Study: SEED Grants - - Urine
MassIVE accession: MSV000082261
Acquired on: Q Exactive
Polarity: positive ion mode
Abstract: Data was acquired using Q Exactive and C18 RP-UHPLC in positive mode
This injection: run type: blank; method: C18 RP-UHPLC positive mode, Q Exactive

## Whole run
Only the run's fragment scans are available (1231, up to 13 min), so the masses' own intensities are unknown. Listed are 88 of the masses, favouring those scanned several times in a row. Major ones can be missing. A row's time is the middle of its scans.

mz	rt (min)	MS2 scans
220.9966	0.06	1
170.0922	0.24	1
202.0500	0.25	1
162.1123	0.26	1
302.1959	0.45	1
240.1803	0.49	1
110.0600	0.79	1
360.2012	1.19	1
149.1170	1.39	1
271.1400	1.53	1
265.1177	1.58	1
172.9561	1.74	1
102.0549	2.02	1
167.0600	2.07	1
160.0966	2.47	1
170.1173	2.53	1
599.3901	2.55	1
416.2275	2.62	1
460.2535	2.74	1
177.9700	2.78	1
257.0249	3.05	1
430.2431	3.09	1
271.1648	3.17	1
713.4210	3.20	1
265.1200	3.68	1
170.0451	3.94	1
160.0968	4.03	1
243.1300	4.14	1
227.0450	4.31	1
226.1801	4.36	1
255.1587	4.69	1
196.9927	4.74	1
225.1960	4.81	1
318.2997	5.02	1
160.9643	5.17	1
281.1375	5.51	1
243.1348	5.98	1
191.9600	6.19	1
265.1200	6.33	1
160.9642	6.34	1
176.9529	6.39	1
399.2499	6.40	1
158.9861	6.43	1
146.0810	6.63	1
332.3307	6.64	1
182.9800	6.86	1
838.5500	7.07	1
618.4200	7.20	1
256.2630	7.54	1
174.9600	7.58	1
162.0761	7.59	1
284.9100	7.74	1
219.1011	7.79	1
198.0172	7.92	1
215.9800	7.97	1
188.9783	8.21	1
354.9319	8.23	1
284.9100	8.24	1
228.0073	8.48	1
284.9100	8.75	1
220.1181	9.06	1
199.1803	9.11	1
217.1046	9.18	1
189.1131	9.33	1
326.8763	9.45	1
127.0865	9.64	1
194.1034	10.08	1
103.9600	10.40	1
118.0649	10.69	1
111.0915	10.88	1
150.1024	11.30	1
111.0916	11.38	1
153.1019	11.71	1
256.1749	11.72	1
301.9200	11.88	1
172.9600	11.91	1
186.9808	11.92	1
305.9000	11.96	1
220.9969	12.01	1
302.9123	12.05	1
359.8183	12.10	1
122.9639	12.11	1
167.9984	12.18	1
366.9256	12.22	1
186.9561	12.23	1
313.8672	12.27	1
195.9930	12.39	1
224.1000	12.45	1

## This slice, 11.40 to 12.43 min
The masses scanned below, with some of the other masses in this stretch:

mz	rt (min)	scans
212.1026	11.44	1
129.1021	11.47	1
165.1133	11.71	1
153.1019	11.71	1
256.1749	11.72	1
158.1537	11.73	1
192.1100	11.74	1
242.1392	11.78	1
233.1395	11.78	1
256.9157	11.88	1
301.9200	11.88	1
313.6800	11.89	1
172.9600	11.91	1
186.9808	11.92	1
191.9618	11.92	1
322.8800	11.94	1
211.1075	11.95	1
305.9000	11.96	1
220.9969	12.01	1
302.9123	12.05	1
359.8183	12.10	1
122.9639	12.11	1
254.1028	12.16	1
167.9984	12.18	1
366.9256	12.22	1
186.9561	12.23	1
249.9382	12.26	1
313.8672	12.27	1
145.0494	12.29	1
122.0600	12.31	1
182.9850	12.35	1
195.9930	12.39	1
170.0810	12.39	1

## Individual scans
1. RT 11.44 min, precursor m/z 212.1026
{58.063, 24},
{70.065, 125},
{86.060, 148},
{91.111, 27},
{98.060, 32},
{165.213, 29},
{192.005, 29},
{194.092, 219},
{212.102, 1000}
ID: Ion formula C9H14N3O3+; adduct and structure open. (p = 0.99).
Peak formulas, by exact mass: 70.065: C4H8N+ loss of C5H6N2O3 | 86.060: C4H8NO+ loss of C5H6N2O2 | 98.060: C5H8NO+ loss of C4H6N2O2 | 194.092: C9H12N3O2+ loss of H2O | 212.102: C9H14N3O3+ precursor

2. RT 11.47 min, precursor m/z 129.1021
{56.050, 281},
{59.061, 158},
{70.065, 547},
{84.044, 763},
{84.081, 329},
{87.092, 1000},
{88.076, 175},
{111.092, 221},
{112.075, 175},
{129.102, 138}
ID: Ion formula C6H13N2O+; adduct and structure open. (p = 1.00).
Peak formulas, by exact mass: 56.050: C3H6N+ loss of C3H7NO | 59.061: C2H7N2+ loss of C4H6O | 70.065: C4H8N+ loss of C2H5NO | 84.044: C4H6NO+ loss of C2H7N | 84.081: C5H10N+ loss of CH3NO | 87.092: C4H11N2+ loss of C2H2O | 88.076: C4H10NO+ loss of C2H3N | 111.092: C6H11N2+ loss of H2O | 112.075: C6H10NO+ loss of NH3 | 129.102: C6H13N2O+ precursor

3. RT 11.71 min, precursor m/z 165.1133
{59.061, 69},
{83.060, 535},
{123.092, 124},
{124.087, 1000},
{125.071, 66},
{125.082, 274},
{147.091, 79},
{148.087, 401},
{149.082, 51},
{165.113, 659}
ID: Ion formula C8H13N4+; adduct and structure open. (p = 1.00).
Peak formulas, by exact mass: 59.061: C2H7N2+ loss of C6H6N2 | 83.060: C4H7N2+ loss of C4H6N2 | 123.092: C7H11N2+ loss of CH2N2 | 124.087: C6H10N3+ loss of C2H3N | 125.082: C5H9N4+ loss of C3H4 | 148.087: C8H10N3+ loss of NH3 | 149.082: C7H9N4+ loss of CH4 | 165.113: C8H13N4+ precursor

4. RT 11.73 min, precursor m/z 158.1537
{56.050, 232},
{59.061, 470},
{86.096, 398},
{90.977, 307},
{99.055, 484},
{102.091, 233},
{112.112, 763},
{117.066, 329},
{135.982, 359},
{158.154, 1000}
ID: C9H20NO+; most likely C9H19NO as [M+H]+. No structure assigned.

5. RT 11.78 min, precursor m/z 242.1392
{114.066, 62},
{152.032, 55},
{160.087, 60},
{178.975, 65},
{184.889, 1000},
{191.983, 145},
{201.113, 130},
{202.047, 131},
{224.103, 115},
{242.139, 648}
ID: Low-mass fragments fit 160.087 C9H10N3+. No formula scored well. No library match.

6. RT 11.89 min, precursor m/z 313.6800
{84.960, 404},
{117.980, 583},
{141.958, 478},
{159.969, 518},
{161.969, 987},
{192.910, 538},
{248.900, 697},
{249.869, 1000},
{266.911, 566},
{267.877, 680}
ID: Likely inorganic or metal-containing ion. (p = 0.80)

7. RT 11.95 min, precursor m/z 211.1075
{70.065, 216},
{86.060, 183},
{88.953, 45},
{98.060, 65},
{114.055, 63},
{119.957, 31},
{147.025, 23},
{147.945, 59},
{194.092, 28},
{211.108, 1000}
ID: C10H15N2O3+; most likely C10H14N2O3 as [M+H]+. No structure assigned. (p = 0.97).
Peak formulas, by exact mass: 70.065: C4H8N+ loss of C6H7NO3 | 86.060: C4H8NO+ loss of C6H7NO2 | 98.060: C5H8NO+ loss of C5H7NO2 | 114.055: C5H8NO2+ loss of C5H7NO | 211.108: C10H15N2O3+ precursor
Chance of each structure for C10H14N2O3 [M+H]+: Cyclic-Pro-hyp, O=C1C2CC(O)CN2C(=O)C2CCCN12 0.48 | not listed 0.52

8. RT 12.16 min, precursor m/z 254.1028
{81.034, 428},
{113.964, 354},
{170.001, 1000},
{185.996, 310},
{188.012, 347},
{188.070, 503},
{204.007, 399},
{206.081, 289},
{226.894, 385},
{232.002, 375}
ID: Tentative composition C12H16NO5+. Some main peaks are unassigned, so the spectrum may be mixed.

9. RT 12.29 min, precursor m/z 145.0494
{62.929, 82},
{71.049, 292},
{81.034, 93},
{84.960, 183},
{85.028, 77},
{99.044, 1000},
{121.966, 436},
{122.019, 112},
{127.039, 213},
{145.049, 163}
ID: Ion formula C6H9O4+; adduct and structure open. (p = 0.99).
Peak formulas, by exact mass: 71.049: C4H7O+ loss of C2H2O3 | 81.034: C5H5O+ loss of CH2O2 + H2O | 85.028: C4H5O2+ loss of C2H4O2 | 99.044: C5H7O2+ loss of CH2O2 | 127.039: C6H7O3+ loss of H2O | 145.049: C6H9O4+ precursor

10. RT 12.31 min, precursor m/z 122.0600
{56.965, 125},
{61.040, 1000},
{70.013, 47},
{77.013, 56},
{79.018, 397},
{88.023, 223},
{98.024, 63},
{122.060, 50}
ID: Tentative composition C7H8NO+. Another ion of the same compound would help confirm this. Some main peaks are unassigned, so the spectrum may be mixed.

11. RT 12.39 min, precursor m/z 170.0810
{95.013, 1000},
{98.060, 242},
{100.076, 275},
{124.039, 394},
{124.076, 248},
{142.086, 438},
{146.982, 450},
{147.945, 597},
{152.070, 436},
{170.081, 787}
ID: C8H12NO3+; most likely C8H11NO3 as [M+H]+. No structure assigned. (p = 0.91).
Peak formulas, by exact mass: 95.013: C5H3O2+ loss of C3H9NO | 98.060: C5H8NO+ loss of C3H4O2 | 100.076: C5H10NO+ loss of C3H2O2 | 124.039: C6H6NO2+ loss of C2H6O | 124.076: C7H10NO+ loss of CH2O2 | 142.086: C7H12NO2+ loss of CO | 152.070: C8H10NO2+ loss of H2O | 170.081: C8H12NO3+ precursor
Chance of each structure for C8H11NO3 [M+H]+: N-(3-hydroxypropyl)furan-2-carboxamide, O=C(NCCCO)c1ccco1 (in silico) 0.12 | not listed 0.88

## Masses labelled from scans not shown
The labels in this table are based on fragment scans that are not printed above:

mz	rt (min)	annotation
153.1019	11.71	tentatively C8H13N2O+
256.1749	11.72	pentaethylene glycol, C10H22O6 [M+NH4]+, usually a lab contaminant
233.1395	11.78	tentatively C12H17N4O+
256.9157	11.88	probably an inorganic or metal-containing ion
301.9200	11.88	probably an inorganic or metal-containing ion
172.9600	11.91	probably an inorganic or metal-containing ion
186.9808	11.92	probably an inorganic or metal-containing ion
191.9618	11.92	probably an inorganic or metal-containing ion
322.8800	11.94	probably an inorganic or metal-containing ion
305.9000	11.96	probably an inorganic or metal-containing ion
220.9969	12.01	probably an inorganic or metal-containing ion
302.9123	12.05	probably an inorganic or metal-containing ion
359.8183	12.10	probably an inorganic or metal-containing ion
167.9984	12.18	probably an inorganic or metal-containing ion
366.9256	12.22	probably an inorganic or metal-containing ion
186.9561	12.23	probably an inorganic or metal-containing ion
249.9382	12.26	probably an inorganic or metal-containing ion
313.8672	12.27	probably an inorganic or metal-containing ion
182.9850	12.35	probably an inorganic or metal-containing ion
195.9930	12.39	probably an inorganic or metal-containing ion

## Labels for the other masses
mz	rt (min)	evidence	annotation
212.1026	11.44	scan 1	C9H14N3O3+
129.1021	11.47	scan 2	C6H13N2O+
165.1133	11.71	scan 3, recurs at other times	C8H13N4+ (perhaps background, or a peak's tail)
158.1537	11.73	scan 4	probably C9H19NO [M+H]+
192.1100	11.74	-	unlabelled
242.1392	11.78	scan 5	unlabelled
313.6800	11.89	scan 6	probably an inorganic or metal-containing ion
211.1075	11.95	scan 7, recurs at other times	probably C10H14N2O3 [M+H]+ (perhaps background, or a peak's tail)
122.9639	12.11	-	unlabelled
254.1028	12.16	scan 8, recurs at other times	tentatively C12H16NO5+ (the spectrum may be mixed) (perhaps background, or a peak's tail)
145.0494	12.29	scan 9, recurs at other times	C6H9O4+ (perhaps background, or a peak's tail)
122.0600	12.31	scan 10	tentatively C7H8NO+ (the spectrum may be mixed)
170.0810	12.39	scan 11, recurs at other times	probably C8H11NO3 [M+H]+ (perhaps background, or a peak's tail)